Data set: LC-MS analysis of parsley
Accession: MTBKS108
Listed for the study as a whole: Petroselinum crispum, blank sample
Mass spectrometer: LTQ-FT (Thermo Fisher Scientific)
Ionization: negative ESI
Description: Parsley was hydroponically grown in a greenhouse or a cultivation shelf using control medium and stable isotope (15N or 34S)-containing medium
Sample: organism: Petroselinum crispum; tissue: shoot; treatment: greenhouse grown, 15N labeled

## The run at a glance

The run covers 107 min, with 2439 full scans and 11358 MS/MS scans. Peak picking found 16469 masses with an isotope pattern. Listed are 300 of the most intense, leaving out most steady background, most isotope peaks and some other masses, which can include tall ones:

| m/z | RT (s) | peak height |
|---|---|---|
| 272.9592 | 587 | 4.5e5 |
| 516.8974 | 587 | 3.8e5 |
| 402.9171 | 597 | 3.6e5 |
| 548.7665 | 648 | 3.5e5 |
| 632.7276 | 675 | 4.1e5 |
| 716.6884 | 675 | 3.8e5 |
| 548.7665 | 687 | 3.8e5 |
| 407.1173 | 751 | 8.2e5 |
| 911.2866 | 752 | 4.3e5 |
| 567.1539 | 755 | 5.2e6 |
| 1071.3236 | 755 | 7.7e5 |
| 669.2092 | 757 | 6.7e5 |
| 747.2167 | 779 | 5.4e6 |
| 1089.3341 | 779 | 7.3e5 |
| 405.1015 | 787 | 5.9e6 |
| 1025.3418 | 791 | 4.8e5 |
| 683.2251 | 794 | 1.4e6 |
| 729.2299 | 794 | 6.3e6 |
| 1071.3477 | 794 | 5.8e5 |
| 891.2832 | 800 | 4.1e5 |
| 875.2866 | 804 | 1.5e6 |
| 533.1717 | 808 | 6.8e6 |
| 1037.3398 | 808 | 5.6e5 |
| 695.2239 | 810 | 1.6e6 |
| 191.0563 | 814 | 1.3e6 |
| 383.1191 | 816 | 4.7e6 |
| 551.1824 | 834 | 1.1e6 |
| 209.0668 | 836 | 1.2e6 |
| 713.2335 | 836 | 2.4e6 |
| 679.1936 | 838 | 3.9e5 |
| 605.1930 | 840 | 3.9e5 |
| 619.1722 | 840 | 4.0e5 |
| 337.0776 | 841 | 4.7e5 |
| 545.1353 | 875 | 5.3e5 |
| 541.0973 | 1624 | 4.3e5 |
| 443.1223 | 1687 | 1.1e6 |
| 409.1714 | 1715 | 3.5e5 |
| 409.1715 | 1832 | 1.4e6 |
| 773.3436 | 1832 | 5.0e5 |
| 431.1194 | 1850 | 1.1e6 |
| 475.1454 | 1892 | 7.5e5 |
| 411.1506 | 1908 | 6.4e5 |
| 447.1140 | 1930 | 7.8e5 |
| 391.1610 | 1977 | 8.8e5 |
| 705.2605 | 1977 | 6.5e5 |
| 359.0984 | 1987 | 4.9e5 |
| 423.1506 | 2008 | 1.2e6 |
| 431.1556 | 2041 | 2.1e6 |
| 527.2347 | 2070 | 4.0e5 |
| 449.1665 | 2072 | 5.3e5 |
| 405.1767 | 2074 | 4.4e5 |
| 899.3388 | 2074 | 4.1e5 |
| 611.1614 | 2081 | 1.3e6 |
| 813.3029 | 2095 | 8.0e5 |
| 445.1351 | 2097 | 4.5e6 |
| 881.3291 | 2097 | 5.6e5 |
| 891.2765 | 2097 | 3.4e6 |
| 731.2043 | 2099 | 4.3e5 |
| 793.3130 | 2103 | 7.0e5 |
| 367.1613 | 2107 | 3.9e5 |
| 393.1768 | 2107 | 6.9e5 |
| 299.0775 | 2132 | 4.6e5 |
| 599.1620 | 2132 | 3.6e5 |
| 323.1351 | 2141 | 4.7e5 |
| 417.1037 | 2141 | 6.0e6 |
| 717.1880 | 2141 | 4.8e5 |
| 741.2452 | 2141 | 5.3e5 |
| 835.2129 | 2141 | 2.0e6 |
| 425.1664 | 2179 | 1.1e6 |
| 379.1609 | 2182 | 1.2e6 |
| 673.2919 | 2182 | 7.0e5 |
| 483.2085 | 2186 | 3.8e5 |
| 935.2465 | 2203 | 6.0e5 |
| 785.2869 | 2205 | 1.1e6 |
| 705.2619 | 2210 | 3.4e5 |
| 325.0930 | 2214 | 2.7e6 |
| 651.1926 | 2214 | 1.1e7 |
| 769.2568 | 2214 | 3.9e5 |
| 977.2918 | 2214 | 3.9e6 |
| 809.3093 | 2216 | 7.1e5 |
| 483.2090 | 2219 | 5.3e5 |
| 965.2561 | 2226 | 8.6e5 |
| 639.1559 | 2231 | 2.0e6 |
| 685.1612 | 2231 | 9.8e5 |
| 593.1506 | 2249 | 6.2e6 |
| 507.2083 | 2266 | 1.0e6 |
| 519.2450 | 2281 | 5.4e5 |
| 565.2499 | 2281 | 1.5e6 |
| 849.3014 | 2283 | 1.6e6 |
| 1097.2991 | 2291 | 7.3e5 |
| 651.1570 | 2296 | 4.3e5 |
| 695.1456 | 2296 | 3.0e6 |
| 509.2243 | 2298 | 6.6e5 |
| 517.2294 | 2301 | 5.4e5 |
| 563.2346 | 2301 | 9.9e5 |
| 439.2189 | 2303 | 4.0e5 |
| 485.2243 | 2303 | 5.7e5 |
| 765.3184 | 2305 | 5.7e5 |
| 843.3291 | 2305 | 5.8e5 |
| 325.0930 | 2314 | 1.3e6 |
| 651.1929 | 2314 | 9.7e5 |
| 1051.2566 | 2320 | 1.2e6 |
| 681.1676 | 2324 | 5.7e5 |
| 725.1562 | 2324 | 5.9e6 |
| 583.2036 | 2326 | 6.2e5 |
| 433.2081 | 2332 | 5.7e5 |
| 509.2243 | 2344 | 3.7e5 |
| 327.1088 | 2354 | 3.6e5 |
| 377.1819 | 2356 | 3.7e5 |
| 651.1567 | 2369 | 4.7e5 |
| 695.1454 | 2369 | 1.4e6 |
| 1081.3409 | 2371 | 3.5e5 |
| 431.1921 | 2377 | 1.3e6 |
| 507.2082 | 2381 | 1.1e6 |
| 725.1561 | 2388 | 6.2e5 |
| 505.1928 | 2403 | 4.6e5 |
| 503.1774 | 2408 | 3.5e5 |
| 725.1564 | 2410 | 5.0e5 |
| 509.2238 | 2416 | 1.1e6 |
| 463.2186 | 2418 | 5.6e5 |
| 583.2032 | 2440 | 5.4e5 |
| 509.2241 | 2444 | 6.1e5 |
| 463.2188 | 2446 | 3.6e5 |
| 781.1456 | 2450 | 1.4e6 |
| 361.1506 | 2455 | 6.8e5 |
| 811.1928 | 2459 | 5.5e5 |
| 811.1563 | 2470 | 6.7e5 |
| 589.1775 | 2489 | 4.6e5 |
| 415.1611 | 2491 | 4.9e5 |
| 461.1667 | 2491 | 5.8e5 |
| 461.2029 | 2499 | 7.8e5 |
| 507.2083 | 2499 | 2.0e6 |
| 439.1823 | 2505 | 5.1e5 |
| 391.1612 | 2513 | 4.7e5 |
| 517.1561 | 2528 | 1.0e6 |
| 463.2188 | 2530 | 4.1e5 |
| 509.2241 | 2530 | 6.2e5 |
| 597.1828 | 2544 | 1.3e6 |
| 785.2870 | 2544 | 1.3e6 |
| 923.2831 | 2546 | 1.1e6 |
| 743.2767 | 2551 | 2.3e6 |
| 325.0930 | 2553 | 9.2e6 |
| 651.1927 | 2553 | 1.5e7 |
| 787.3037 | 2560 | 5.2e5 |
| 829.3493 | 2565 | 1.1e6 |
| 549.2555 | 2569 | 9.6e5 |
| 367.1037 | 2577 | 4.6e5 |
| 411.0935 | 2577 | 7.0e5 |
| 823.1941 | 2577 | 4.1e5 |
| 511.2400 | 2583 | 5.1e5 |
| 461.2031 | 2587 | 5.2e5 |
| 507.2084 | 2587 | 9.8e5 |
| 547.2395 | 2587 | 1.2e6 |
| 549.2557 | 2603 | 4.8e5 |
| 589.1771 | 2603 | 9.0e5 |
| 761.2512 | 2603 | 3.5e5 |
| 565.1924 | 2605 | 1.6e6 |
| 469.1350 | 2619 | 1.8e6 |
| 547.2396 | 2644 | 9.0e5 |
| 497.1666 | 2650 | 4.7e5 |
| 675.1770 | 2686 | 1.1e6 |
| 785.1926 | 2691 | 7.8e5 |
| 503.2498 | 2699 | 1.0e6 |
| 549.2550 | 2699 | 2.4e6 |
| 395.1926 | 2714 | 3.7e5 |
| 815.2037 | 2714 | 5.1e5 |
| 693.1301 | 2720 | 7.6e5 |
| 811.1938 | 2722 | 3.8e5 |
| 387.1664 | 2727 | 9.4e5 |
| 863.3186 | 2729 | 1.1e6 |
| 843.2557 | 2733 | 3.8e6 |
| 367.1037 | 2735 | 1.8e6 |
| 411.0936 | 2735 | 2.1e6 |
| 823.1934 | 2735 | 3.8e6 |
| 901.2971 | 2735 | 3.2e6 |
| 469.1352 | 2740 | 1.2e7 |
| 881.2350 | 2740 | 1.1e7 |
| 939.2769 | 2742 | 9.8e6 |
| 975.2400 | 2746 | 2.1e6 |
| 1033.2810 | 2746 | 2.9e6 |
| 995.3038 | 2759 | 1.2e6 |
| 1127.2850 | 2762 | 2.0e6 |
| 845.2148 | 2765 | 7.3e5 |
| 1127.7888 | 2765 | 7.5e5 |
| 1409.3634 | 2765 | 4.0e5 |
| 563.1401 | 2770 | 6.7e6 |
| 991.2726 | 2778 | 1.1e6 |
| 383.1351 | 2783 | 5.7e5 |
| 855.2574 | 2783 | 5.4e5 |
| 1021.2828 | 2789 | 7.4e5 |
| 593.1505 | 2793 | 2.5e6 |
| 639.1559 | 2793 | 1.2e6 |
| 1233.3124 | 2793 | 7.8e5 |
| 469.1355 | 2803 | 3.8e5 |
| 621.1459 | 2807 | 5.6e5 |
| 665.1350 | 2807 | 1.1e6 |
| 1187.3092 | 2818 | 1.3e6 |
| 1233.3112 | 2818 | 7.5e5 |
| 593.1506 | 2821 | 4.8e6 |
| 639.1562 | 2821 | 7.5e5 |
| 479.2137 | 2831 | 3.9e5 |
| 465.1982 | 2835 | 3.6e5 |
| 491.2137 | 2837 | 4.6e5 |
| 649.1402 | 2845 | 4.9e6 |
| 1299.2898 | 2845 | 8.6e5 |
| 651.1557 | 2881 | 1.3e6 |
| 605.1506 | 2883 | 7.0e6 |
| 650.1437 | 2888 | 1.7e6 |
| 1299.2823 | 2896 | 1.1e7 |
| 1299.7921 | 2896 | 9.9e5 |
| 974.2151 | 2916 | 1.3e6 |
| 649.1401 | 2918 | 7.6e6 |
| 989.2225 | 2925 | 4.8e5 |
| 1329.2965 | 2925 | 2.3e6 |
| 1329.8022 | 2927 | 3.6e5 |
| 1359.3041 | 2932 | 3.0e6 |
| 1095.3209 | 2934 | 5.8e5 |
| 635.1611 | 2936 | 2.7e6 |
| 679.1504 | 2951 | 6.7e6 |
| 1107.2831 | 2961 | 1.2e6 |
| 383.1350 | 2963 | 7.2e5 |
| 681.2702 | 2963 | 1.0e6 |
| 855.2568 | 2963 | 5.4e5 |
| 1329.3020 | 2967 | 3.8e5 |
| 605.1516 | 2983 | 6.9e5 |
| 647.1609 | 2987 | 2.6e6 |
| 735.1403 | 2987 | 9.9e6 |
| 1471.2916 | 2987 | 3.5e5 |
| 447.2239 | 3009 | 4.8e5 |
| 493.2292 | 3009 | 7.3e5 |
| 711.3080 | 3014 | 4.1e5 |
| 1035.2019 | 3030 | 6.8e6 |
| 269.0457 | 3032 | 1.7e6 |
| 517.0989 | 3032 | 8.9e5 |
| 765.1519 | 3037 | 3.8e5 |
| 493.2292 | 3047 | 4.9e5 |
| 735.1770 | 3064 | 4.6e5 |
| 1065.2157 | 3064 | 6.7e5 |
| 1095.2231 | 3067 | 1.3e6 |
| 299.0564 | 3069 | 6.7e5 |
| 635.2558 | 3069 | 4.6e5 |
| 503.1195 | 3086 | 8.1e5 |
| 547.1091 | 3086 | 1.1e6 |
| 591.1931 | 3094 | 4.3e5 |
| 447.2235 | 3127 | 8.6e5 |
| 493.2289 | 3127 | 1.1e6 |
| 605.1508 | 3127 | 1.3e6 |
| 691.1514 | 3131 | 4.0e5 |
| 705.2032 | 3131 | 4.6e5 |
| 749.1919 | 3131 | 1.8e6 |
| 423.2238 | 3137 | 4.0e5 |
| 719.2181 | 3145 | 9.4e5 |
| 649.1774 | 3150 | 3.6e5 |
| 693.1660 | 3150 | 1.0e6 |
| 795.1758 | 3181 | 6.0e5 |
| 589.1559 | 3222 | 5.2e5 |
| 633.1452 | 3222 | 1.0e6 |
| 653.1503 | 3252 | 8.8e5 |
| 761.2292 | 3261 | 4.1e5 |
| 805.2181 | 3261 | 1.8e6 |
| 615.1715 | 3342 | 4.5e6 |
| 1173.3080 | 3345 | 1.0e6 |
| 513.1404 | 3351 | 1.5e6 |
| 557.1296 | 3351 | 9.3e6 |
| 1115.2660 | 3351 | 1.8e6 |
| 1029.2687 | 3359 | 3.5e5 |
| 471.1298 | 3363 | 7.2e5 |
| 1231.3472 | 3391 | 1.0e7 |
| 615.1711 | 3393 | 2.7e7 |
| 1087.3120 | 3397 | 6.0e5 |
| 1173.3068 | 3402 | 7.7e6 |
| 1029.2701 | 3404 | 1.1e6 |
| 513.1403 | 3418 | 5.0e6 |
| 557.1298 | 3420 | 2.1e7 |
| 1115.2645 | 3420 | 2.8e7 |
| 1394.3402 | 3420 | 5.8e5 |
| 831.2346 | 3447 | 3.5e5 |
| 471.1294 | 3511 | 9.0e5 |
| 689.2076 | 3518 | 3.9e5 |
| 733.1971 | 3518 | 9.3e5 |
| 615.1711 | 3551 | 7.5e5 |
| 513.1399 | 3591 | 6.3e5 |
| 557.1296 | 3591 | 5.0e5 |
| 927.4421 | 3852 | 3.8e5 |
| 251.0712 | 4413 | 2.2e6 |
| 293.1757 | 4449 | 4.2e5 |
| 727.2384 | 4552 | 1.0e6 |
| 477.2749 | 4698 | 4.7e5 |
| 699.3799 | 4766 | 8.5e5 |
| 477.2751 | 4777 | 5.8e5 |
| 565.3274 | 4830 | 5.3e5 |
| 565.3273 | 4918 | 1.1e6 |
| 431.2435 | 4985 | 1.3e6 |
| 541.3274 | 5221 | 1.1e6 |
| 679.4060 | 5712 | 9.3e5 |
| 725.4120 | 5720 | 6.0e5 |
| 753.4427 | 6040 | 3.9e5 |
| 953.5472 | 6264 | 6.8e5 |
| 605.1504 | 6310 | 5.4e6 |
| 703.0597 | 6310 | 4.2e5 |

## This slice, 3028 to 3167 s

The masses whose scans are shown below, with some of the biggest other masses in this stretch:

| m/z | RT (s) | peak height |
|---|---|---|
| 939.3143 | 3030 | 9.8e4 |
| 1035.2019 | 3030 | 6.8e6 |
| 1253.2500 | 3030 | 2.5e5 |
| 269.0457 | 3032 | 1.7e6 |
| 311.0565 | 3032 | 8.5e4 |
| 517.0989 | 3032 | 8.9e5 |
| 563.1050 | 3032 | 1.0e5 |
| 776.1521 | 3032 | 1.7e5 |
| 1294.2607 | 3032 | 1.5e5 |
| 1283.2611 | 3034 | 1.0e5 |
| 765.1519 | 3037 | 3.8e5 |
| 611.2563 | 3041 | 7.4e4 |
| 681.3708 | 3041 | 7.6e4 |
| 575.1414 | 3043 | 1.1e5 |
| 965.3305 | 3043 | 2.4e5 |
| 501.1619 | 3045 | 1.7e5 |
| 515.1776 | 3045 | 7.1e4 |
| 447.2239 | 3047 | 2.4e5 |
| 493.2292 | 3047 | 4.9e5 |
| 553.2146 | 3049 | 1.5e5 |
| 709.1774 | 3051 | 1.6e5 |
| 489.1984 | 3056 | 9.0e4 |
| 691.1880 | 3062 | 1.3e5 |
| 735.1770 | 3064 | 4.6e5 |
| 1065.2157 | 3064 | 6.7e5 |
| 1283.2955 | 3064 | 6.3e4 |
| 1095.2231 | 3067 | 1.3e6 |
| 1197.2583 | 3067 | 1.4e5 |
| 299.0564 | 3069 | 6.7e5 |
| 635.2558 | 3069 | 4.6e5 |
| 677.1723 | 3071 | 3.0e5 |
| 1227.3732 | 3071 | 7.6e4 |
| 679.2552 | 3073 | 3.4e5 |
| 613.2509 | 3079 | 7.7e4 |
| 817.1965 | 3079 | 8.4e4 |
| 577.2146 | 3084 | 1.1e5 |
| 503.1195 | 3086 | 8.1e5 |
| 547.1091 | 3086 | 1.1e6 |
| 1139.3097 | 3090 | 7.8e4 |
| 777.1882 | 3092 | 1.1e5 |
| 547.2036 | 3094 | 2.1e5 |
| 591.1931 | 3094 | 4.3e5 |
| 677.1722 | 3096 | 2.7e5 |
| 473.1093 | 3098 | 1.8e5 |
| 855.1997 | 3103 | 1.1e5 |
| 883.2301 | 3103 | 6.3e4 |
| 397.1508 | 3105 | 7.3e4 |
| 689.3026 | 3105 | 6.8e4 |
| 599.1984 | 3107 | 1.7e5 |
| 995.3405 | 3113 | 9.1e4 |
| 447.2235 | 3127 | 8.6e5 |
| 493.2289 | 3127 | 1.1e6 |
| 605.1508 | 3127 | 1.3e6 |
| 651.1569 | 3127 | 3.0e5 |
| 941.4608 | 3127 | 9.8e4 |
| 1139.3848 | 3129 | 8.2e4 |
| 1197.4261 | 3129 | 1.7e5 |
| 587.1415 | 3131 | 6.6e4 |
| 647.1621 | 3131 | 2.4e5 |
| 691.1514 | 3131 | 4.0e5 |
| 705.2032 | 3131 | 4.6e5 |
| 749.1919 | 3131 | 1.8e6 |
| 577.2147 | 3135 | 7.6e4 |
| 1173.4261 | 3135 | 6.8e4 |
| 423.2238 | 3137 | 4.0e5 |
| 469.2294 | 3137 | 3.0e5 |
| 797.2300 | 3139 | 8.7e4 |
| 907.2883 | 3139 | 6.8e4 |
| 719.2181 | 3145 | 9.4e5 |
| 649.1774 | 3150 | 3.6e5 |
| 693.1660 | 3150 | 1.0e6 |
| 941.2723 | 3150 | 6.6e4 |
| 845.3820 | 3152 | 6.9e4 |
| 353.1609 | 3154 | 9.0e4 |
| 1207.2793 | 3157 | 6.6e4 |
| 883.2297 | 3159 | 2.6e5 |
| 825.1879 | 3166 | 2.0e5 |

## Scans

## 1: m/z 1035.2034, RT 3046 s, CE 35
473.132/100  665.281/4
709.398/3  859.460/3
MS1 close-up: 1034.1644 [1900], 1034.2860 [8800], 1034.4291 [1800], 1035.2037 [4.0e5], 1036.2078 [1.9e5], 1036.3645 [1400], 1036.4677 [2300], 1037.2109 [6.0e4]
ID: Best ion formula, uncertain: C48H43O26-. A better scan would help confirm this. Estimated probability 0.77.

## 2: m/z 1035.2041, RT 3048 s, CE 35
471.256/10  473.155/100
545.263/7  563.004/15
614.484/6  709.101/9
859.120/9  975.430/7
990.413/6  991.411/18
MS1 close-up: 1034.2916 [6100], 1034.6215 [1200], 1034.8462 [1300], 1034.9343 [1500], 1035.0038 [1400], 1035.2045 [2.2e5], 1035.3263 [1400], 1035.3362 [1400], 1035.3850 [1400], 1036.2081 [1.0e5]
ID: Assigned ions: 859.120 C37H31O24-, 473.155 C35H21O2-. Best ion formula, uncertain: C48H43O26-. Estimated probability 0.79.

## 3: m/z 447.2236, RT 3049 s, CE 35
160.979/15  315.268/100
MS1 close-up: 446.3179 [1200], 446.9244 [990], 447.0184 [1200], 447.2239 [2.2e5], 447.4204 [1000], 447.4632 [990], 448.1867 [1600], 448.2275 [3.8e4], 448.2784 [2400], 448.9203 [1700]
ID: Best ion formula, uncertain: C21H35O10-. A better scan would help confirm this. Some main peaks are unassigned, so the spectrum may be mixed.

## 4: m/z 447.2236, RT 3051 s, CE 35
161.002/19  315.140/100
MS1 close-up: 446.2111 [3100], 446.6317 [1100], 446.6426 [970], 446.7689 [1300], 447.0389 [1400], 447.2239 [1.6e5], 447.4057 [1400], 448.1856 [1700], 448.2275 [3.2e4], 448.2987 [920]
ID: Best ion formula, uncertain: C21H35O10-. A better scan would help confirm this. Some main peaks are unassigned, so the spectrum may be mixed.

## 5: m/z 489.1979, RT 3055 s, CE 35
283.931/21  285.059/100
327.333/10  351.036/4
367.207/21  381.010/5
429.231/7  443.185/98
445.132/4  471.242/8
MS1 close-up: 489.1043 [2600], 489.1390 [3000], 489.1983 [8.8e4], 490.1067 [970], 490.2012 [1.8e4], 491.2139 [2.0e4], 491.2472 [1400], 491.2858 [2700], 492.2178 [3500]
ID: Best ion formula, uncertain: C22H33O12-. Some main peaks are unassigned, so the spectrum may be mixed.

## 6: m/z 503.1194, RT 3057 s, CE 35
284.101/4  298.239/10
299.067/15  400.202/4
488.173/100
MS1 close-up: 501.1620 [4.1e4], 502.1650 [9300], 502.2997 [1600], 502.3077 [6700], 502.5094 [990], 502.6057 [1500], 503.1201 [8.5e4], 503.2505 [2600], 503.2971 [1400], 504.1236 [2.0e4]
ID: Best ion formula, uncertain: C24H23O12-. A better scan would help confirm this. Some main peaks are unassigned, so the spectrum may be mixed.

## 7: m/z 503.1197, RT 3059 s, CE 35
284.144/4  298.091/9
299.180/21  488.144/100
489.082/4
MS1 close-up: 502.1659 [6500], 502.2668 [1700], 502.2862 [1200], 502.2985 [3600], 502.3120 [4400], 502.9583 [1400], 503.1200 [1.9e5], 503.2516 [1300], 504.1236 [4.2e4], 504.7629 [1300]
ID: Best ion formula, uncertain: C24H23O12-. A better scan would help confirm this. Some main peaks are unassigned, so the spectrum may be mixed.

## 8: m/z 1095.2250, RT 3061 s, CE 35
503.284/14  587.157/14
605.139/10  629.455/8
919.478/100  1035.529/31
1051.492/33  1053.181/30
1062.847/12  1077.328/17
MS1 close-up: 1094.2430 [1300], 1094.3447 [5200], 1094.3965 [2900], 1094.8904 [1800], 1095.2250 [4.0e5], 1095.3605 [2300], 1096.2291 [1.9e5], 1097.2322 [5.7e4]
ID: Best ion formula, uncertain: C50H47O28-. Some main peaks are unassigned, so the spectrum may be mixed.

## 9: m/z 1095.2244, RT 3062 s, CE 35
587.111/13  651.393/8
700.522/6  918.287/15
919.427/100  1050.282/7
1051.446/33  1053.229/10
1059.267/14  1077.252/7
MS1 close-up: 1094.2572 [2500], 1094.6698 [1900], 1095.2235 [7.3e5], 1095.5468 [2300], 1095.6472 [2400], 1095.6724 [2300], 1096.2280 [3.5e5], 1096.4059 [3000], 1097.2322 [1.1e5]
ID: Best ion formula, uncertain: C50H47O28-. Some main peaks are unassigned, so the spectrum may be mixed.

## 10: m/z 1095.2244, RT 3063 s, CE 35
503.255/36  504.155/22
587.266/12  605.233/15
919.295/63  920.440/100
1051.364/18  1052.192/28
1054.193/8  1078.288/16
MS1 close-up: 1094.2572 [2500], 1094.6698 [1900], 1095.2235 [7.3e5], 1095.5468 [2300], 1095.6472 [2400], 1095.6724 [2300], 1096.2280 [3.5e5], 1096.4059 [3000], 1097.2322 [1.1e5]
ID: Best ion formula, uncertain: C50H47O28-. This ion alone may not settle the call. Some main peaks are unassigned, so the spectrum may be mixed.

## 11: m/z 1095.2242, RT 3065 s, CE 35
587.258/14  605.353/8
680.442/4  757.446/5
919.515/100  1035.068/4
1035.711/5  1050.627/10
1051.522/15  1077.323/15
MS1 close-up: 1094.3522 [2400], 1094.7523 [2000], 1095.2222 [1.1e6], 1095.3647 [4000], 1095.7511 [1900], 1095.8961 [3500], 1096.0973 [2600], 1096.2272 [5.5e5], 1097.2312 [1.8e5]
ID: Best ion formula, uncertain: C50H47O28-. This ion alone may not settle the call. Some main peaks are unassigned, so the spectrum may be mixed.

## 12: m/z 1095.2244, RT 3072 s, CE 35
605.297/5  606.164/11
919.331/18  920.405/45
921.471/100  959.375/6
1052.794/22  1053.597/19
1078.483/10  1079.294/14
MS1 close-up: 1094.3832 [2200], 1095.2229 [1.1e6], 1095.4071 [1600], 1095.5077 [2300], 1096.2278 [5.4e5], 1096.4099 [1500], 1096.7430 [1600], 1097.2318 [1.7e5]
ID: Best ion formula, uncertain: C50H47O28-. Some main peaks are unassigned, so the spectrum may be mixed.

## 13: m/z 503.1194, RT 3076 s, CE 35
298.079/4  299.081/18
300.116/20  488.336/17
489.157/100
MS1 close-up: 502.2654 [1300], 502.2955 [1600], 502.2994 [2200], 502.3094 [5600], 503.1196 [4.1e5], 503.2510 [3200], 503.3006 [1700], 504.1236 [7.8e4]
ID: Best ion formula, uncertain: C24H23O12-. A better scan would help confirm this. Some main peaks are unassigned, so the spectrum may be mixed.

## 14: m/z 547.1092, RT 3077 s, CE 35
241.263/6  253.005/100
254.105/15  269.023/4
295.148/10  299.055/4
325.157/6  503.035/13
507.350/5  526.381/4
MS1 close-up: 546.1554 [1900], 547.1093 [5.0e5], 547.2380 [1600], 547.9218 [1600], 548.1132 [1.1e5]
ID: Best ion formula, uncertain: C25H23O14-. A better scan would help confirm this. Estimated probability 0.76.

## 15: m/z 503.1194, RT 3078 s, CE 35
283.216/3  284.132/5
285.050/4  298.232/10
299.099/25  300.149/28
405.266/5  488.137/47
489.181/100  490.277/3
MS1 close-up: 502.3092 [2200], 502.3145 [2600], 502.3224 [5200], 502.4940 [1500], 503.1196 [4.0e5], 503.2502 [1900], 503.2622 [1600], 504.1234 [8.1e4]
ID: Best ion formula, uncertain: C24H23O12-. A better scan would help confirm this. Some main peaks are unassigned, so the spectrum may be mixed.

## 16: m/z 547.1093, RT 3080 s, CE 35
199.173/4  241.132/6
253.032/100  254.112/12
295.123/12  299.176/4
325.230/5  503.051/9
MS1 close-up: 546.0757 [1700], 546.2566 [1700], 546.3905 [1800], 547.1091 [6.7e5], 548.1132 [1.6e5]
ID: Best ion formula, uncertain: C25H23O14-. A better scan would help confirm this. Some main peaks are unassigned, so the spectrum may be mixed.

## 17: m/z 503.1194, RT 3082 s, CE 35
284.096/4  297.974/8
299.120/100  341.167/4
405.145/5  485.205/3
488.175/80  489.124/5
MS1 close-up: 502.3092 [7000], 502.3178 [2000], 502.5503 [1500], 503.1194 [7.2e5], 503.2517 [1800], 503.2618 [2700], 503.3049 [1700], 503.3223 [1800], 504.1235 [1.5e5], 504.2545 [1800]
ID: Best ion formula, uncertain: C24H23O12-. A better scan would help confirm this. Some main peaks are unassigned, so the spectrum may be mixed.

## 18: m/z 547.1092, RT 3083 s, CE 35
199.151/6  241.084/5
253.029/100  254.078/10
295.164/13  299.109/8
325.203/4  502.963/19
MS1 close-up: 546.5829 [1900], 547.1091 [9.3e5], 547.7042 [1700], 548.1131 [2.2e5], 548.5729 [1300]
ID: Best ion formula, uncertain: C25H23O14-. A better scan would help confirm this. Estimated probability 0.76.

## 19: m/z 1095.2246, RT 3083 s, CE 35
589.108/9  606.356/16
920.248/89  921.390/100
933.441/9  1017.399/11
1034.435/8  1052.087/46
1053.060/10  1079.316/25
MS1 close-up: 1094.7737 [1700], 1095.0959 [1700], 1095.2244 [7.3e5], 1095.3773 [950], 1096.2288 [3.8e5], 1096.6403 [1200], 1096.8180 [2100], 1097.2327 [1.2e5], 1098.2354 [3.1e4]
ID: Best ion formula, uncertain: C50H47O28-. Some main peaks are unassigned, so the spectrum may be mixed.

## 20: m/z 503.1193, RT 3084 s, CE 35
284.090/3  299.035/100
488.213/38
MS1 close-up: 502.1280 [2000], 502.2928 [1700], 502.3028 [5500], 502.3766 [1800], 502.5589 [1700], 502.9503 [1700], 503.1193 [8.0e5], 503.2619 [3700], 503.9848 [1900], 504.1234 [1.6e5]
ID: Best ion formula, uncertain: C24H23O12-. A better scan would help confirm this. Some main peaks are unassigned, so the spectrum may be mixed.

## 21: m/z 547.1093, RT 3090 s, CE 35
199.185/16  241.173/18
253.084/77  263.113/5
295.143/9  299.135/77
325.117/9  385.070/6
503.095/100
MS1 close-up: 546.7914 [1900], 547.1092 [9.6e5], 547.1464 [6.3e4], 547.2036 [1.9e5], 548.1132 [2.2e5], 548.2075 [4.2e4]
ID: Best ion formula, uncertain: C25H23O14-. A better scan would help confirm this. Some main peaks are unassigned, so the spectrum may be mixed.

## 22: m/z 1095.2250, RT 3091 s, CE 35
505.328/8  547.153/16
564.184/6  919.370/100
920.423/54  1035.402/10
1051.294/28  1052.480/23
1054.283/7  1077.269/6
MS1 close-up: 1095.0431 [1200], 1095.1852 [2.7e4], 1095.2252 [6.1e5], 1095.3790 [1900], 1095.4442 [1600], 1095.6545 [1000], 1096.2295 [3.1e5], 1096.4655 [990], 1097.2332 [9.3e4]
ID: Best ion formula, uncertain: C50H47O28-. Some main peaks are unassigned, so the spectrum may be mixed.

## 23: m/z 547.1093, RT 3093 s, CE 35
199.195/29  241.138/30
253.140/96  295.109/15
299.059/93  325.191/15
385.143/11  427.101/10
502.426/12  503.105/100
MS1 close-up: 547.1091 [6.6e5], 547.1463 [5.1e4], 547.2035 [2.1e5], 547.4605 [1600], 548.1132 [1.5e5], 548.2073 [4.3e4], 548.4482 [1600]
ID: Best ion formula, uncertain: C25H23O14-. A better scan would help confirm this. Some main peaks are unassigned, so the spectrum may be mixed.

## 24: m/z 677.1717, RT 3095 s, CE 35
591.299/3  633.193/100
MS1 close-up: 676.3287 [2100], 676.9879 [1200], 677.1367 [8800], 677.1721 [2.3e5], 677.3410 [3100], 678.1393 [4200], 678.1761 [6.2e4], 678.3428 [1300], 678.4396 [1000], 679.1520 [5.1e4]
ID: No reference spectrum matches. Formula candidates: C23H39N2O17P2- 0.34.

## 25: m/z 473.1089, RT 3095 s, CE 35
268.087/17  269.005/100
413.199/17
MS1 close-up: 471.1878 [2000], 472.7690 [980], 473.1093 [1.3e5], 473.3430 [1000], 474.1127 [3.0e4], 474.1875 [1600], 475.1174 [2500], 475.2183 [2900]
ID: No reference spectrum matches. Formula: undetermined.

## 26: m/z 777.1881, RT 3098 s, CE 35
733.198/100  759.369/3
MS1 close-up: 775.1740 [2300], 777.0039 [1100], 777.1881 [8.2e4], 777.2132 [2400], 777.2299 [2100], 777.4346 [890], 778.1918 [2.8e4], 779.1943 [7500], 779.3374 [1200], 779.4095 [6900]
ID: Best ion formula, uncertain: C35H37O20-. Estimated probability 0.64.

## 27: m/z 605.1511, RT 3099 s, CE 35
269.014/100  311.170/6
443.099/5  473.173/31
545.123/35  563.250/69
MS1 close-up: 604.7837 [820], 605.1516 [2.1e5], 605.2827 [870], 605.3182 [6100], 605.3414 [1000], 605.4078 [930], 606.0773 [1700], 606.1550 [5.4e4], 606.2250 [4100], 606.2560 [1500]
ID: Composition C28H29O15-; not identified further. A better scan would help confirm this. Some main peaks are unassigned, so the spectrum may be mixed.

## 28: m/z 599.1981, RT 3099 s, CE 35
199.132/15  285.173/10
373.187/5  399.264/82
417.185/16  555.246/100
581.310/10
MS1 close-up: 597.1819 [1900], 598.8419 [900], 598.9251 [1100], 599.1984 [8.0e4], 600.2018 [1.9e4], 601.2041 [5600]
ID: Best ion formula, uncertain: C27H35O15-. A better scan would help confirm this. Some main peaks are unassigned, so the spectrum may be mixed.

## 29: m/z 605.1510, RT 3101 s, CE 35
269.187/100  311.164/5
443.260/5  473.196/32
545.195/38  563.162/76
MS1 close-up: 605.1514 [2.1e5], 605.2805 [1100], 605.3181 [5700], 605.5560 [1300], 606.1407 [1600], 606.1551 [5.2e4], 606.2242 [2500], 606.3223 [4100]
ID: Composition C28H29O15-; not identified further. A better scan would help confirm this. Some main peaks are unassigned, so the spectrum may be mixed.

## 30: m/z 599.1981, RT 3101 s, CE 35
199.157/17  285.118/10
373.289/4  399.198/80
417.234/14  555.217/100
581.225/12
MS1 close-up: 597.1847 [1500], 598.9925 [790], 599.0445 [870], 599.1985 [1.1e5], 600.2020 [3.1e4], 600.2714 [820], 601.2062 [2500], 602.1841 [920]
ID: Best ion formula, uncertain: C27H35O15-. A better scan would help confirm this. Some main peaks are unassigned, so the spectrum may be mixed.

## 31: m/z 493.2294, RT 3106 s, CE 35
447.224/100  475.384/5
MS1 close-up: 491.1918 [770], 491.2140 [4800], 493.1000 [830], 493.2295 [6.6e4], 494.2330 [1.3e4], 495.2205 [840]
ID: Composition C22H37O12-; not identified further. Estimated probability 0.90.

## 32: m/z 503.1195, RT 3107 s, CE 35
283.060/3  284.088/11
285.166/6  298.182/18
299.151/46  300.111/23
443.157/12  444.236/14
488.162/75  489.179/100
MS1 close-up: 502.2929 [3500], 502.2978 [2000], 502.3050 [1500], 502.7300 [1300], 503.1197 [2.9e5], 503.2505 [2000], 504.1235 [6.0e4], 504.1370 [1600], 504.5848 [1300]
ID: Best ion formula, uncertain: C24H23O12-. May be an in-source fragment. Some main peaks are unassigned, so the spectrum may be mixed.

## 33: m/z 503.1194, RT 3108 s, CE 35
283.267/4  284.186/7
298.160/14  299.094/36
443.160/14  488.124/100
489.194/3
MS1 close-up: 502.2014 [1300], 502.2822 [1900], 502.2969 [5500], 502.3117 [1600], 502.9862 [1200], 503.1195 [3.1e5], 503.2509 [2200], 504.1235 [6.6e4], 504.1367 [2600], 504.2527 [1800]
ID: Best ion formula, uncertain: C24H23O12-. May be an in-source fragment. Some main peaks are unassigned, so the spectrum may be mixed.

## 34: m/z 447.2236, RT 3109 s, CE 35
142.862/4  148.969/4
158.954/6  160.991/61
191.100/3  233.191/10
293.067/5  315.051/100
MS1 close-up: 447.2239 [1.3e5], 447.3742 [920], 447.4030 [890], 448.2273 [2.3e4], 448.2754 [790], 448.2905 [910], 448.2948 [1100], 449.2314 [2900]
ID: Elutes with scan 31, whose fragments include this mass, so it may be a piece broken off in the ion source. From this scan alone: Best ion formula, uncertain: C21H35O10-. This ion alone may not settle the call. Some main peaks are unassigned, so the spectrum may be mixed.

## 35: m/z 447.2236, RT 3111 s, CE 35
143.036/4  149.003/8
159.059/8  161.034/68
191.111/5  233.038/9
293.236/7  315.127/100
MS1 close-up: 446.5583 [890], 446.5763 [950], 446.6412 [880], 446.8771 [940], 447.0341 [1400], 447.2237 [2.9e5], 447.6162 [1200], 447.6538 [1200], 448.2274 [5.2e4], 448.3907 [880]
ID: Elutes with scan 31, which has this ion among its fragments, so it may be a piece broken off in the ion source. From this scan alone: Best ion formula, uncertain: C21H35O10-. This ion alone may not settle the call.

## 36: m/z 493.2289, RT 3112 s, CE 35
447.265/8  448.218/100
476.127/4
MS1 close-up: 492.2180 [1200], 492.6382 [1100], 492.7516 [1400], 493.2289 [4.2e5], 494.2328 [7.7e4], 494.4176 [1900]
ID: Best ion formula, uncertain: C22H37O12-. A better scan would help confirm this. Some main peaks are unassigned, so the spectrum may be mixed.

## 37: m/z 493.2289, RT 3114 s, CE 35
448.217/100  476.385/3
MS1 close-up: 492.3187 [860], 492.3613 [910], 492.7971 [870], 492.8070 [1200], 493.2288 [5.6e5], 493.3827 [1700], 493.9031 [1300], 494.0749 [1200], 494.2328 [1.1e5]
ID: Best ion formula, uncertain: C22H37O12-. A better scan would help confirm this. Some main peaks are unassigned, so the spectrum may be mixed.

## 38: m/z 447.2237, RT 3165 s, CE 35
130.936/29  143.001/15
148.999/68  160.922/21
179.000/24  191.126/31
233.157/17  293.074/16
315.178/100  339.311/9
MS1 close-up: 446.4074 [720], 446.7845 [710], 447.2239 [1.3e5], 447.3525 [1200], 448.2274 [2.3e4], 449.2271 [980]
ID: This mass peaks at the same time as that of scan 31, which has this ion among its fragments, so it may be a piece broken off in the ion source. Without that clue: Best ion formula, uncertain: C21H35O10-. A better scan would help confirm this. Some main peaks are unassigned, so the spectrum may be mixed.

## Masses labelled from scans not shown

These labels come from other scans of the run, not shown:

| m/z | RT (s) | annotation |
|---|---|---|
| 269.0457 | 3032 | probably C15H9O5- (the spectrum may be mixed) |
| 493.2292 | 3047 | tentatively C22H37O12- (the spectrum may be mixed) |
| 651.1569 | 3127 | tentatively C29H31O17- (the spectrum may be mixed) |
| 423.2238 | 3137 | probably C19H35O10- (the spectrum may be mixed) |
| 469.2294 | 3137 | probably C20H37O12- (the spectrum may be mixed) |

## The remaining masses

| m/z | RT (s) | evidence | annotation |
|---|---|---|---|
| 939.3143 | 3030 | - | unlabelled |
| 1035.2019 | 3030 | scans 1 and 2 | tentatively C48H43O26- |
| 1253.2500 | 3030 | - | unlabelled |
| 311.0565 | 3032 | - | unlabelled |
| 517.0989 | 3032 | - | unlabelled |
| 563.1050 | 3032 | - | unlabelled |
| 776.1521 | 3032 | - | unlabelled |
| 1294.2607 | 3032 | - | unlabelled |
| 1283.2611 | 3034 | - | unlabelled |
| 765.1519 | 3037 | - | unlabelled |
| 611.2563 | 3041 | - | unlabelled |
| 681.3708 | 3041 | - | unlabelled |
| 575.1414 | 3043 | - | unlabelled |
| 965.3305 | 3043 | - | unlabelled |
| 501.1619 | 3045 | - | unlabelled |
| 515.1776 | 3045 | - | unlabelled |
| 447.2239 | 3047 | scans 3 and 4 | tentatively C21H35O10- (the spectrum may be mixed) |
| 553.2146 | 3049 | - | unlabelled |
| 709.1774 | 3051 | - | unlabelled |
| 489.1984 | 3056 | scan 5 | tentatively C22H33O12- (the spectrum may be mixed) |
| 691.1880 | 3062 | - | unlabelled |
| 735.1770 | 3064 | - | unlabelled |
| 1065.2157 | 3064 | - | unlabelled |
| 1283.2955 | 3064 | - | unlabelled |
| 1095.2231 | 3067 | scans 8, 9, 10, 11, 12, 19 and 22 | tentatively C50H47O28- (the spectrum may be mixed) |
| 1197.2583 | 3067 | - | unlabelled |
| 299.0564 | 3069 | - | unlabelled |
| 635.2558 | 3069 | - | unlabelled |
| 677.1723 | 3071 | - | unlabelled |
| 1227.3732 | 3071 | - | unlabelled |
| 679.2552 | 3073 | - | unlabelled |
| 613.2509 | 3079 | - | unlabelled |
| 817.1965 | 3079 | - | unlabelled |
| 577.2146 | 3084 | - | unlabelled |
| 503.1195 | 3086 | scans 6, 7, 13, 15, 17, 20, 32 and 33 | tentatively C24H23O12- (the spectrum may be mixed) |
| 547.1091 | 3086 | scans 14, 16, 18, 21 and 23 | tentatively C25H23O14- |
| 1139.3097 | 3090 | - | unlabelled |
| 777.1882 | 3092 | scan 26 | tentatively C35H37O20- |
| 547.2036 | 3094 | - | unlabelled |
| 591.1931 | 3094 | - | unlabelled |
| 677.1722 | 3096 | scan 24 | unlabelled |
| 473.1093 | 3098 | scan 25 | unlabelled |
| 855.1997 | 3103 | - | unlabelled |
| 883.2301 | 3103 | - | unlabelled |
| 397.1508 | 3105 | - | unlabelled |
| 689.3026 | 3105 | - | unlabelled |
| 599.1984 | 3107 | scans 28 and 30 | tentatively C27H35O15- (the spectrum may be mixed) |
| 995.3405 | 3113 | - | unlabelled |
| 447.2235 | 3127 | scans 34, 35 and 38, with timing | C21H35O10-, probably an in-source fragment of the molecule that gives 493.2289 (C22H37O12-) |
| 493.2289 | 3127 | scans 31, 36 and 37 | C22H37O12- |
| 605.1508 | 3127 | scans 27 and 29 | probably C28H29O15- (the spectrum may be mixed) |
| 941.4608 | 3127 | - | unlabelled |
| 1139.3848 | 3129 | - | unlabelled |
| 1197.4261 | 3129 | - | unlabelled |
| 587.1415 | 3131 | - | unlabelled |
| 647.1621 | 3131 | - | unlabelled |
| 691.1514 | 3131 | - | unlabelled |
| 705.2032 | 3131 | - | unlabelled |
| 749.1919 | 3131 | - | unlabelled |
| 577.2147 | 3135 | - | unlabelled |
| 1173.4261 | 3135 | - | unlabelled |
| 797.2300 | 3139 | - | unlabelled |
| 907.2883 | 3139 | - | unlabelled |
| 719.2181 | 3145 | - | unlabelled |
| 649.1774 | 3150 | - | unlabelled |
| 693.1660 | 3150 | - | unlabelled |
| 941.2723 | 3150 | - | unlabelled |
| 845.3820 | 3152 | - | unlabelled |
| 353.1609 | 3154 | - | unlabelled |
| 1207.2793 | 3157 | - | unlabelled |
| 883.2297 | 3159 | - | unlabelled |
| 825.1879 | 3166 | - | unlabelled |